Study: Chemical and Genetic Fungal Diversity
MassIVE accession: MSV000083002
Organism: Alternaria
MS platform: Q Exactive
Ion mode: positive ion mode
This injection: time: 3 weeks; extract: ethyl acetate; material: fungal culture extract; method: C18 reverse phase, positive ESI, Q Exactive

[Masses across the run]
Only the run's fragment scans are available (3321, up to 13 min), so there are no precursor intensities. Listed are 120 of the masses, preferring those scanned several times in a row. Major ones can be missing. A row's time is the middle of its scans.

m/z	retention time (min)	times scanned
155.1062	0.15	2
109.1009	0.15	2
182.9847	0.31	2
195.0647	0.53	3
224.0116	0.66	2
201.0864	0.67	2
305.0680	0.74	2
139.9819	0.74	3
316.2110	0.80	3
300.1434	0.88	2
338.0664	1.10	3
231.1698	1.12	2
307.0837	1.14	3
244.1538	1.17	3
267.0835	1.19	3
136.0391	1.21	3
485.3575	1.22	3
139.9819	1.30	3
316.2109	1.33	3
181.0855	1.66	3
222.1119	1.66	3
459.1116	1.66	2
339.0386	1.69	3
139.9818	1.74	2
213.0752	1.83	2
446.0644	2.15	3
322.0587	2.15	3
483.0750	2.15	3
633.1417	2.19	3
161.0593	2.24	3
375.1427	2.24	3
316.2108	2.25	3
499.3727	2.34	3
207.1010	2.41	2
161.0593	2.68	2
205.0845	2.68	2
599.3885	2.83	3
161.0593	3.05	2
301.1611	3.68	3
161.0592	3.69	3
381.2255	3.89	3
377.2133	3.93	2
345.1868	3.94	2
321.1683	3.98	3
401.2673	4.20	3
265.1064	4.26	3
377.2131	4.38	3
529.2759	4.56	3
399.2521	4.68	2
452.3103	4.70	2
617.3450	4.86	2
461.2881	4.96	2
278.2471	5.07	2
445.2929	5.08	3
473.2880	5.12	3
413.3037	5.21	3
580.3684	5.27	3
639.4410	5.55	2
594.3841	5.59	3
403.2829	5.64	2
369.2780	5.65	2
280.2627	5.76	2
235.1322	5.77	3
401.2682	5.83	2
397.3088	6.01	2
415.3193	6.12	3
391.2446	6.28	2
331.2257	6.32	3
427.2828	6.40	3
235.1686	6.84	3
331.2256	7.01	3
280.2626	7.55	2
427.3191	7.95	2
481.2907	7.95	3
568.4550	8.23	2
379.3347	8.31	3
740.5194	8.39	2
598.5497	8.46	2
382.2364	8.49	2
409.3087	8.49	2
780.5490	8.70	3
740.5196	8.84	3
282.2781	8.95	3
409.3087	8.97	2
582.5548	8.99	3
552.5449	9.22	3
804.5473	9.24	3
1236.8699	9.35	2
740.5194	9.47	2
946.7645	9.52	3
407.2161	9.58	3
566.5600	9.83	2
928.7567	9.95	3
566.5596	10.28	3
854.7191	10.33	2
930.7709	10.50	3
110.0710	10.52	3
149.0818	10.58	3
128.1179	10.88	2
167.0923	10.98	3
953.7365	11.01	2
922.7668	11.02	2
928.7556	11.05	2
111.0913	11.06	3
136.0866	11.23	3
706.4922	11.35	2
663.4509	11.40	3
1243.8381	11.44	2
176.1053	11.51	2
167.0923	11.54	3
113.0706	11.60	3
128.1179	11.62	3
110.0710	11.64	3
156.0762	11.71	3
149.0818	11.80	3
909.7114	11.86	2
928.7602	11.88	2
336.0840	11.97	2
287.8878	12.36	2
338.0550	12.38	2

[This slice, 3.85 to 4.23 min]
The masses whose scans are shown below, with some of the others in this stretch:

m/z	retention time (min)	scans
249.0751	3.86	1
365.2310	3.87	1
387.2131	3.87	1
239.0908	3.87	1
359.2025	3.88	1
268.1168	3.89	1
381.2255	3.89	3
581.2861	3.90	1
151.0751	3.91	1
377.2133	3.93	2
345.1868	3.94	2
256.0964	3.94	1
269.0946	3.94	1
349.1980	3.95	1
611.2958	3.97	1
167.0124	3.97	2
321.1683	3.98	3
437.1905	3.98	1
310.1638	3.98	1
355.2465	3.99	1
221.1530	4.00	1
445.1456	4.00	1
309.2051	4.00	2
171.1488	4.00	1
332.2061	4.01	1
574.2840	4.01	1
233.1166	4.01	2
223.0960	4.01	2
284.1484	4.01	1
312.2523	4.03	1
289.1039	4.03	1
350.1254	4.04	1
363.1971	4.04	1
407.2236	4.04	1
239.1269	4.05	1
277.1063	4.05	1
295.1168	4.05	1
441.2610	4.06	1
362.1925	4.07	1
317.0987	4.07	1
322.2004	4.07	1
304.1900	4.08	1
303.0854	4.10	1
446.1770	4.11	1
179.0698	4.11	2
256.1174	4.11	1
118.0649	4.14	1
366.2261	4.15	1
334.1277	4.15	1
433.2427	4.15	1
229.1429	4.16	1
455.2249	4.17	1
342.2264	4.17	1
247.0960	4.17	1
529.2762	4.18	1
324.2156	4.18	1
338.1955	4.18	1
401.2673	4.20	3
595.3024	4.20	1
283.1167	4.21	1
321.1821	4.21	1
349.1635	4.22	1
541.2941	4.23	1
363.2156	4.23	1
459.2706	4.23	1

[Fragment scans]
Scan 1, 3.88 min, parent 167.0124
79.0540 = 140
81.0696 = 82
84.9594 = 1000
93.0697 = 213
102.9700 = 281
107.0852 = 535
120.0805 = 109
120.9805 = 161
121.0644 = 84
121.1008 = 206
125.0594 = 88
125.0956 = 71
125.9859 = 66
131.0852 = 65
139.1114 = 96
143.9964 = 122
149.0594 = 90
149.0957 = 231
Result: Reads as inorganic or metal-containing ion. A better scan would help confirm this.

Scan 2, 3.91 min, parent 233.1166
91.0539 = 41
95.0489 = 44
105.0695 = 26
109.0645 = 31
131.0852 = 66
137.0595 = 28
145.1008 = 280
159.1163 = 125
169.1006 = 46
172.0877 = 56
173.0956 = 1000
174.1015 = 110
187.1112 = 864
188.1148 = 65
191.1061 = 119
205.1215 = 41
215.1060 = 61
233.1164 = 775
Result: Ion formula C14H17O3+; adduct and structure open.
Peak assignments: 233.1164: precursor | 215.1060: C14H15O2+ (loss of H2O) | 205.1215: C13H17O2+ (loss of CO) | 191.1061: C12H15O2+ (loss of C2H2O) | 187.1112: C13H15O+ (loss of CH2O2) | 173.0956: C12H13O+ (loss of C2H4O2) | 169.1006: C13H13+ (loss of CH2O2 + H2O) | 159.1163: C12H15+ (loss of C2H2O3) | 145.1008: C11H13+ (loss of C3H4O3) | 131.0852: C10H11+ | 95.0489: C6H7O+ | 91.0539: C7H7+

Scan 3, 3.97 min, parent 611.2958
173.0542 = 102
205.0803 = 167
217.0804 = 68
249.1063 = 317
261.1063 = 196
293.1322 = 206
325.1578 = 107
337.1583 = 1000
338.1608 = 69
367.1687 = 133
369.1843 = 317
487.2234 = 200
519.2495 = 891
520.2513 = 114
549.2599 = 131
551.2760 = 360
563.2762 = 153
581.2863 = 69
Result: Mass differences fit C2H4O2 to 551.2760.

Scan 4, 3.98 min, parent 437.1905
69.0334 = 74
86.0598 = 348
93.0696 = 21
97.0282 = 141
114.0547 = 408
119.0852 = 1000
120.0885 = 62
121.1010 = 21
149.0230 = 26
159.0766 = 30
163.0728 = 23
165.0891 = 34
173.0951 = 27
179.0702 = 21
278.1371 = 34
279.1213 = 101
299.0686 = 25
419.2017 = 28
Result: By mass alone: 119.0852 C9H11+, 114.0547 C5H8NO2+, 97.0282 C5H5O2+, 86.0598 C4H8NO+, 69.0334 C4H5O+.

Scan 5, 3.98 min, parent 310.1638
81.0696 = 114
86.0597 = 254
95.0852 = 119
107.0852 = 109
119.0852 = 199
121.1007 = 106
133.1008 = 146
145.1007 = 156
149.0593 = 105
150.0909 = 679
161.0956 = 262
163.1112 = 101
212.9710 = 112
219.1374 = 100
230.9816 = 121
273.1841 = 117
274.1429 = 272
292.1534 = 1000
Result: Ion formula C16H24NO5+; adduct and structure open.
Peak assignments: 292.1534: C16H22NO4+ (loss of H2O) | 274.1429: C16H20NO3+ (loss of 2 H2O) | 219.1374: C14H19O2+ (loss of C2H5NO3) | 163.1112: C11H15O+ | 161.0956: C11H13O+ | 150.0909: C9H12NO+ | 149.0593: C9H9O2+ | 145.1007: C11H13+ | 133.1008: C10H13+ | 119.0852: C9H11+ | 107.0852: C8H11+ | 95.0852: C7H11+ | 86.0597: C4H8NO+ | 81.0696: C6H9+

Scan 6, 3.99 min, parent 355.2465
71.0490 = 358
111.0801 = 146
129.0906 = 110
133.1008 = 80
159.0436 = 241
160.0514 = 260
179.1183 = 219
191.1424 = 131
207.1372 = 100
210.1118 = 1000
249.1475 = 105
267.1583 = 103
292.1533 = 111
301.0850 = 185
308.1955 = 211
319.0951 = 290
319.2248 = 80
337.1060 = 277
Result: Ion formula probably C20H35O5+. Another ion of the same compound would help confirm this.

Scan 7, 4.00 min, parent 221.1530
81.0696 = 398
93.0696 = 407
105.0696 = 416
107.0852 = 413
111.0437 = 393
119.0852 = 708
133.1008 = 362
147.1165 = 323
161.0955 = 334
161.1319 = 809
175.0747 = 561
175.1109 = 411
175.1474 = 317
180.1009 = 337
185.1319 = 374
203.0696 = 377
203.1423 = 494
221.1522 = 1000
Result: Ion formula probably C14H21O2+. A better scan would help confirm this.
Peak assignments: 221.1522: precursor | 203.1423: C14H19O+ (loss of H2O) | 185.1319: C14H17+ (loss of 2 H2O) | 175.1474: C13H19+ (loss of CH2O2) | 175.1109: C12H15O+ (loss of C2H6O) | 161.1319: C12H17+ (loss of C2H4O2) | 161.0955: C11H13O+ (loss of C3H8O) | 147.1165: C11H15+ (loss of C3H6O2) | 133.1008: C10H13+ (loss of C4H8O2) | 119.0852: C9H11+ | 111.0437: C6H7O2+ | 107.0852: C8H11+ | 105.0696: C8H9+ | 93.0696: C7H9+ | 81.0696: C6H9+

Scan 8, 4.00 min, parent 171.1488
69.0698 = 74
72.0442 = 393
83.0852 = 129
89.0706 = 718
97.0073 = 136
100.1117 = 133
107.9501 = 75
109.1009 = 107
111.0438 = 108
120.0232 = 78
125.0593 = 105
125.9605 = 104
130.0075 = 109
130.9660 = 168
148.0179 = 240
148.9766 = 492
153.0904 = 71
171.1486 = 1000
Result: Ion C9H19N2O+, likely [M+H]+ of C9H18N2O; structure open.

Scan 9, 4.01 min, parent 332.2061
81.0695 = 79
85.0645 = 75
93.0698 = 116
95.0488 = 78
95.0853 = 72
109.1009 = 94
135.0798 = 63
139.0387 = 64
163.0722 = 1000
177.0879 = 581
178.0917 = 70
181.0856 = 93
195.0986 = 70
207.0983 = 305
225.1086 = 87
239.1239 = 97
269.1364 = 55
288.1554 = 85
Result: Ion formula probably C16H30NO6+. A better scan would help confirm this. Some main peaks are unassigned, so the spectrum may be mixed.

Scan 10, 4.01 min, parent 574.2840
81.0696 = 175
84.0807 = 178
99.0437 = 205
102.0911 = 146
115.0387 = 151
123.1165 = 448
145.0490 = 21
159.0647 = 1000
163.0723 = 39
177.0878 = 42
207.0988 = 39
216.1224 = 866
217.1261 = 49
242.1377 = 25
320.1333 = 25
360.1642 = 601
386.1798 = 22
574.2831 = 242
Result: Ion formula probably C27H44NO12+.
Peak assignments: 574.2831: precursor | 360.1642: C16H26NO8+ | 216.1224: C10H18NO4+ | 159.0647: C7H11O4+ | 123.1165: C9H15+ | 115.0387: C5H7O3+ | 102.0911: C5H12NO+ | 99.0437: C5H7O2+ | 84.0807: C5H10N+ | 81.0696: C6H9+

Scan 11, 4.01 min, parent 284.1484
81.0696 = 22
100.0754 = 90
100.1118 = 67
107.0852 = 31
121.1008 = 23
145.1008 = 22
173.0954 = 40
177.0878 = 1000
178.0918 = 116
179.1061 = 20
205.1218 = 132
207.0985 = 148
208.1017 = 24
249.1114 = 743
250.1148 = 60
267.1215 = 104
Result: Ion formula C14H22NO5+; adduct and structure open. Some main peaks are unassigned, so the spectrum may be mixed.

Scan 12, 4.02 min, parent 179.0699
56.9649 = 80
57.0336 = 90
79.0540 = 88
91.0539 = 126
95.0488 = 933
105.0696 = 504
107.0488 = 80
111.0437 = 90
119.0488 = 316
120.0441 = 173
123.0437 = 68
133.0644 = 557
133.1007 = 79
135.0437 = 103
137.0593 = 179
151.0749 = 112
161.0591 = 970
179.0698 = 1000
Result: Ion formula C10H11O3+; adduct and structure open.
Peak assignments: 179.0698: precursor | 161.0591: C10H9O2+ (loss of H2O) | 151.0749: C9H11O2+ (loss of CO) | 137.0593: C8H9O2+ (loss of C2H2O) | 135.0437: C8H7O2+ (loss of C2H4O) | 133.0644: C9H9O+ (loss of CH2O2) | 123.0437: C7H7O2+ (loss of C3H4O) | 119.0488: C8H7O+ (loss of C2H4O2) | 111.0437: C6H7O2+ (loss of C4H4O) | 107.0488: C7H7O+ (loss of C3H4O2) | 105.0696: C8H9+ (loss of C2H2O3) | 95.0488: C6H7O+ (loss of C4H4O2) | 91.0539: C7H7+ (loss of C3H4O3) | 79.0540: C6H7+ | 57.0336: C3H5O+

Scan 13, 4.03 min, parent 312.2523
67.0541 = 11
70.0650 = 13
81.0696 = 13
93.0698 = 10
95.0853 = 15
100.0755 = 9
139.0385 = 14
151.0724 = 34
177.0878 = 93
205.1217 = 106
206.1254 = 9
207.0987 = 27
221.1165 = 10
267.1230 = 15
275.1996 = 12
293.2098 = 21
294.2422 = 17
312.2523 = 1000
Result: Ion formula probably C18H34NO3+. A better scan would help confirm this.

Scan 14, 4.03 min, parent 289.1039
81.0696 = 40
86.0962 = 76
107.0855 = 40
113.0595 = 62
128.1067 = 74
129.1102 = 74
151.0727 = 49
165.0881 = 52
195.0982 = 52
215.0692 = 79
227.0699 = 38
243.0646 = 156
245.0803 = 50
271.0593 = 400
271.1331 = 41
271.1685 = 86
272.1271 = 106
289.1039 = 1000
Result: By mass alone: 128.1067 C7H14NO+, 113.0595 C6H9O2+, 107.0855 C8H11+, 86.0962 C5H12N+, 81.0696 C6H9+. Often a marker: 86.0962 (leucine or isoleucine immonium); isomers are possible.

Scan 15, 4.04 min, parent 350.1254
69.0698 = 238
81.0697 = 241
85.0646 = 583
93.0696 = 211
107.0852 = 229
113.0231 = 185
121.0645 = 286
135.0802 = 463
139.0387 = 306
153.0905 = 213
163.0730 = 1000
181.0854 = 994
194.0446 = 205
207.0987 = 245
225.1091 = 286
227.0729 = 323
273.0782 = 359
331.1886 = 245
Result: Ion C14H24NO7S+, likely [M+NH4]+ of C14H20O7S; structure open.
Peak assignments: 273.0782: C12H17O5S+ (loss of C2H7NO2) | 227.0729: C11H15O3S+ | 181.0854: C10H13O3+ | 153.0905: C9H13O2+ | 139.0387: C7H7O3+ | 135.0802: C9H11O+ | 121.0645: C8H9O+ | 113.0231: C5H5O3+ | 107.0852: C8H11+ | 93.0696: C7H9+ | 85.0646: C5H9O+ | 81.0697: C6H9+ | 69.0698: C5H9+

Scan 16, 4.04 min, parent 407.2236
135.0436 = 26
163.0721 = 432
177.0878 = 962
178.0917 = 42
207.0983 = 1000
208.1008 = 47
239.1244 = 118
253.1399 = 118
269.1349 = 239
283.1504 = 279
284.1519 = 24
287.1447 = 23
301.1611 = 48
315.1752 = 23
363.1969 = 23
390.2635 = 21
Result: Ion C15H31N6O7+, likely [M+H]+ of C15H30N6O7; structure open.
Candidates for C15H30N6O7 [M+H]+, with the chance of each: COCOCN(COC)c1nc(N(CO)COC)nc(N(COC)COC)n1, p=49% | something else, p=51%
Peak assignments: 301.1611: C11H21N6O4+ | 207.0983: C8H11N6O+ | 177.0878: C7H9N6+ | 163.0721: C6H7N6+

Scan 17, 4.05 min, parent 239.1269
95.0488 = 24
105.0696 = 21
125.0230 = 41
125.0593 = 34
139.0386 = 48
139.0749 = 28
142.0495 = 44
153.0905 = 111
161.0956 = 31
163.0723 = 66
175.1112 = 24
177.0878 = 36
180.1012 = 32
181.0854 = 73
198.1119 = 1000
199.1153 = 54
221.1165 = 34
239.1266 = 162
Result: Ion C13H19O4+, likely [M+H]+ of C13H18O4; structure open. Some main peaks are unassigned, so the spectrum may be mixed.

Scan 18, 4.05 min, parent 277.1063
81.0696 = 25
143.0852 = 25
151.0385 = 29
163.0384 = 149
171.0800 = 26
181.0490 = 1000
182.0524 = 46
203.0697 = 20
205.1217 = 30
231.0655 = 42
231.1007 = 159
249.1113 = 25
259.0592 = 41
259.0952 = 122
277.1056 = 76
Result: Ion formula C15H17O5+; adduct and structure open.
Peak assignments: 277.1056: precursor | 259.0952: C15H15O4+ (loss of H2O) | 231.1007: C14H15O3+ (loss of CH2O2) | 231.0655: C13H11O4+ (loss of C2H6O) | 181.0490: C9H9O4+ (loss of C6H8O) | 163.0384: C9H7O3+

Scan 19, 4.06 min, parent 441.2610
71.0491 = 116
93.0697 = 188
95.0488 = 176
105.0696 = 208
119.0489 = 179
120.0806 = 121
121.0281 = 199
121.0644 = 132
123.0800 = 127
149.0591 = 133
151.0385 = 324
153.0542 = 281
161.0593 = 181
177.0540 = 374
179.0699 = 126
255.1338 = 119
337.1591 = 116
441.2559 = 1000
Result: By mass alone: 153.0542 C8H9O3+, 123.0800 C8H11O+, 121.0644 C8H9O+, 120.0806 C8H10N+, 105.0696 C8H9+, 95.0488 C6H7O+, 93.0697 C7H9+, 71.0491 C4H7O+. Often a marker: 120.0806 (phenylalanine immonium); isomers are possible.

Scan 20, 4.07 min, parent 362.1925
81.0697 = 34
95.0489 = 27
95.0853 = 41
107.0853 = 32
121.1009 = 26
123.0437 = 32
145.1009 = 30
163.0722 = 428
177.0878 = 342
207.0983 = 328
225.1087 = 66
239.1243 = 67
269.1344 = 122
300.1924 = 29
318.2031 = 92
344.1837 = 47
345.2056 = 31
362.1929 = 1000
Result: Ion formula probably C18H29NNaO5+. Another ion of the same compound would help confirm this.
Peak assignments: 362.1929: precursor | 318.2031: C17H29NNaO3+ (loss of CO2) | 300.1924: C17H27NNaO2+ (loss of CH2O3) | 269.1344: C12H22NaO5+ (loss of C6H7N) | 239.1243: C11H20NaO4+ | 225.1087: C10H18NaO4+ | 207.0983: C10H16NaO3+ | 177.0878: C9H14NaO2+ | 163.0722: C8H12NaO2+ | 145.1009: C11H13+ | 123.0437: C7H7O2+ | 107.0853: C8H11+ | 95.0853: C7H11+ | 95.0489: C6H7O+ | 81.0697: C6H9+

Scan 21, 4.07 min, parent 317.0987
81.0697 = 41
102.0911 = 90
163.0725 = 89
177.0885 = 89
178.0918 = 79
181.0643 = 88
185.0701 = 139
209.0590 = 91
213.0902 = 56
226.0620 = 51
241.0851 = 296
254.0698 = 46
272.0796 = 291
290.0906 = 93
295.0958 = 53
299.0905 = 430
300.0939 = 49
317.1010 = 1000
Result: By mass alone: 102.0911 C5H12NO+, 81.0697 C6H9+.

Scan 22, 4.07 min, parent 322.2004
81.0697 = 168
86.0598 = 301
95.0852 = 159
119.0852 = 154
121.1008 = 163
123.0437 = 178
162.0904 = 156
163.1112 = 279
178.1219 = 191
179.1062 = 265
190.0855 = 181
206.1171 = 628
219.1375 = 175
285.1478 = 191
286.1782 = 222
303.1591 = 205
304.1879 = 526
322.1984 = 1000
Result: By mass alone: 163.1112 C11H15O+, 123.0437 C7H7O2+, 119.0852 C9H11+, 95.0852 C7H11+, 86.0598 C4H8NO+, 81.0697 C6H9+.

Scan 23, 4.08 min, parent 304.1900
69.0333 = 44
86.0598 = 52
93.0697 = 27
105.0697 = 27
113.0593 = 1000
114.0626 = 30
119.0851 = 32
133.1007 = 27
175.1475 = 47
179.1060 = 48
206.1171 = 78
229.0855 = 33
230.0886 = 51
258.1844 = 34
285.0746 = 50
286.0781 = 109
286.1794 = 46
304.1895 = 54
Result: Ion formula C18H26NO3+; adduct and structure open.
Peak assignments: 304.1895: precursor | 286.1794: C18H24NO2+ (loss of H2O) | 206.1171: C12H16NO2+ (loss of C6H10O) | 179.1060: C11H15O2+ | 175.1475: C13H19+ | 113.0593: C6H9O2+ | 86.0598: C4H8NO+ | 69.0333: C4H5O+

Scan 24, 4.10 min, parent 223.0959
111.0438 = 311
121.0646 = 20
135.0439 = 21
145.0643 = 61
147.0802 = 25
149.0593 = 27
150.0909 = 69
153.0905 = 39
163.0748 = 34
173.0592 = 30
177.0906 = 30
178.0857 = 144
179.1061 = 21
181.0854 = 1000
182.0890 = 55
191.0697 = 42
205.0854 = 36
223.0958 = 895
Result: Ion formula C12H15O4+; adduct and structure open.
Peak assignments: 223.0958: precursor | 191.0697: C11H11O3+ (loss of CH4O) | 181.0854: C10H13O3+ (loss of C2H2O) | 145.0643: C10H9O+ (loss of C2H6O3) | 111.0438: C6H7O2+

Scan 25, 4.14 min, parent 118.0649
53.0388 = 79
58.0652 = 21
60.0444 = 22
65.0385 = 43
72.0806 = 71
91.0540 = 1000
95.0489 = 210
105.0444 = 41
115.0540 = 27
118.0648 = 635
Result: Ion formula C8H8N+; adduct and structure open.
Peak assignments: 118.0648: precursor | 91.0540: C7H7+ (loss of HCN) | 65.0385: C5H5+ (loss of C3H3N) | 53.0388: C4H5+ (loss of C4H3N)

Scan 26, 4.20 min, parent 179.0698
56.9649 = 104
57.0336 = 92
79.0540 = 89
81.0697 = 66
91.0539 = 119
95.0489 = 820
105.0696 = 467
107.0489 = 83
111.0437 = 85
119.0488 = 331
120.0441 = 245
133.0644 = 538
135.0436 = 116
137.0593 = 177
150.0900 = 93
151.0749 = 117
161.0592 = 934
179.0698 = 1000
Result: Ion C10H11O3+, likely [M+H]+ of C10H10O3; structure open.
Peak assignments: 179.0698: precursor | 161.0592: C10H9O2+ (loss of H2O) | 151.0749: C9H11O2+ (loss of CO) | 137.0593: C8H9O2+ (loss of C2H2O) | 135.0436: C8H7O2+ (loss of C2H4O) | 133.0644: C9H9O+ (loss of CH2O2) | 119.0488: C8H7O+ (loss of C2H4O2) | 111.0437: C6H7O2+ (loss of C4H4O) | 107.0489: C7H7O+ (loss of C3H4O2) | 105.0696: C8H9+ (loss of C2H2O3) | 95.0489: C6H7O+ (loss of C4H4O2) | 91.0539: C7H7+ (loss of C3H4O3) | 81.0697: C6H9+ (loss of C4H2O3) | 79.0540: C6H7+ | 57.0336: C3H5O+

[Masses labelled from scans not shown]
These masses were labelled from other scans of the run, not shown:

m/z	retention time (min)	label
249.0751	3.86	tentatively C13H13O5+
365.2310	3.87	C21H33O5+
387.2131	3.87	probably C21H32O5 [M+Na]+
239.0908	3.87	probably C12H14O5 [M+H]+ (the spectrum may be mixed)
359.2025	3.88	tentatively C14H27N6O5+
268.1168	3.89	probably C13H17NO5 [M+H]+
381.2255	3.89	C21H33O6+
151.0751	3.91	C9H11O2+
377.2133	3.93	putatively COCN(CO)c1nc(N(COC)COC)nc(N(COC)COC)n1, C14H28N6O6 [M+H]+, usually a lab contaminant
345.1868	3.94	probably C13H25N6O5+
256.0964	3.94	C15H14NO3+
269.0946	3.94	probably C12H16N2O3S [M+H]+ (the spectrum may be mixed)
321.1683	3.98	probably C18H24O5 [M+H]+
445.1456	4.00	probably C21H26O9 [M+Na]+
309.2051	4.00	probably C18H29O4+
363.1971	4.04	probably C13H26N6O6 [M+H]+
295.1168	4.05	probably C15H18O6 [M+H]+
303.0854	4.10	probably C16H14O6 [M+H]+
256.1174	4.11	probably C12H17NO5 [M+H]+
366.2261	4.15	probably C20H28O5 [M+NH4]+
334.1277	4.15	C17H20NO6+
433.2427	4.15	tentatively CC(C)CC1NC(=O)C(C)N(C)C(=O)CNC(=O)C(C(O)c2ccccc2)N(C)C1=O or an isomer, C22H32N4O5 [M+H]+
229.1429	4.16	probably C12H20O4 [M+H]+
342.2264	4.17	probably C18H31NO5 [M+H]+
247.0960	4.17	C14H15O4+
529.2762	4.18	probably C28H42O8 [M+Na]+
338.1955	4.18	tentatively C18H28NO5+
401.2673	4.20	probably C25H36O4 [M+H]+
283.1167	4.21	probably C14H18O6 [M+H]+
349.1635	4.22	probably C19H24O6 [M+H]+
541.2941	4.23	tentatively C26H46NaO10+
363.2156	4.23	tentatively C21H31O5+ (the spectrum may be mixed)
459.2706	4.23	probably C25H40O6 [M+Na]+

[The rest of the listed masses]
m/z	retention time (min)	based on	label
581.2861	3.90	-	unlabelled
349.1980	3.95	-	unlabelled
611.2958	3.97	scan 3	unlabelled
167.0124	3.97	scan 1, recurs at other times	probably an inorganic or metal-containing ion (perhaps background, or a peak's tail)
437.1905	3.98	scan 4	unlabelled
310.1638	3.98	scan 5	C16H24NO5+
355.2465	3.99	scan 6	tentatively C20H35O5+
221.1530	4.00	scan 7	tentatively C14H21O2+
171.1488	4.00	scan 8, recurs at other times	probably C9H18N2O [M+H]+ (perhaps background, or a peak's tail)
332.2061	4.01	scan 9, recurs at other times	tentatively C16H30NO6+ (the spectrum may be mixed) (perhaps background, or a peak's tail)
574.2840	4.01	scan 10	tentatively C27H44NO12+
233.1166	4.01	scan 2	C14H17O3+
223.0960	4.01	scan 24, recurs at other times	C12H15O4+ (perhaps background, or a peak's tail)
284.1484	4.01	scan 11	probably C14H22NO5+ (the spectrum may be mixed)
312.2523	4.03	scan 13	tentatively C18H34NO3+
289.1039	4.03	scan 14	unlabelled
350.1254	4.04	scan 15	probably C14H20O7S [M+NH4]+
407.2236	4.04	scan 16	probably C15H30N6O7 [M+H]+
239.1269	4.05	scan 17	probably C13H18O4 [M+H]+ (the spectrum may be mixed)
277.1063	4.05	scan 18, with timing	probably [M+H-H2O]+ of the molecule that gives 295.1168 (C15H18O6)
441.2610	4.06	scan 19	unlabelled
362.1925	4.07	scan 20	tentatively C18H29NNaO5+
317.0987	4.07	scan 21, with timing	probably [M+Na]+ of the molecule that gives 295.1168 (C15H18O6)
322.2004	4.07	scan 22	unlabelled
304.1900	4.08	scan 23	C18H26NO3+
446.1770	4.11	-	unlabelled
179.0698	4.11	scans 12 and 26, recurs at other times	probably C10H10O3 [M+H]+ (perhaps background, or a peak's tail)
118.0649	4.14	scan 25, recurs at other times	C8H8N+ (perhaps background, or a peak's tail)
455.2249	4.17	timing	probably [M+Na]+ of the molecule that gives 433.2427 (C22H32N4O5)
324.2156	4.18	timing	probably [M+H-H2O]+ of the molecule that gives 342.2264 (C18H31NO5)
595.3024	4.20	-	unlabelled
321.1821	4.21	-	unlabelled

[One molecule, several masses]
- At 4.05 min, 3 masses probably come from one molecule, C15H18O6: 295.1168 [M+H]+, 317.0987 [M+Na]+ and 277.1063 [M+H-H2O]+.
- At 4.15 min, 2 masses probably come from one molecule, tentatively CC(C)CC1NC(=O)C(C)N(C)C(=O)CNC(=O)C(C(O)c2ccccc2)N(C)C1=O or an isomer (C22H32N4O5): 433.2427 [M+H]+ and 455.2249 [M+Na]+.
- At 4.17 min, 2 masses probably come from one molecule, C18H31NO5: 342.2264 [M+H]+ and 324.2156 [M+H-H2O]+.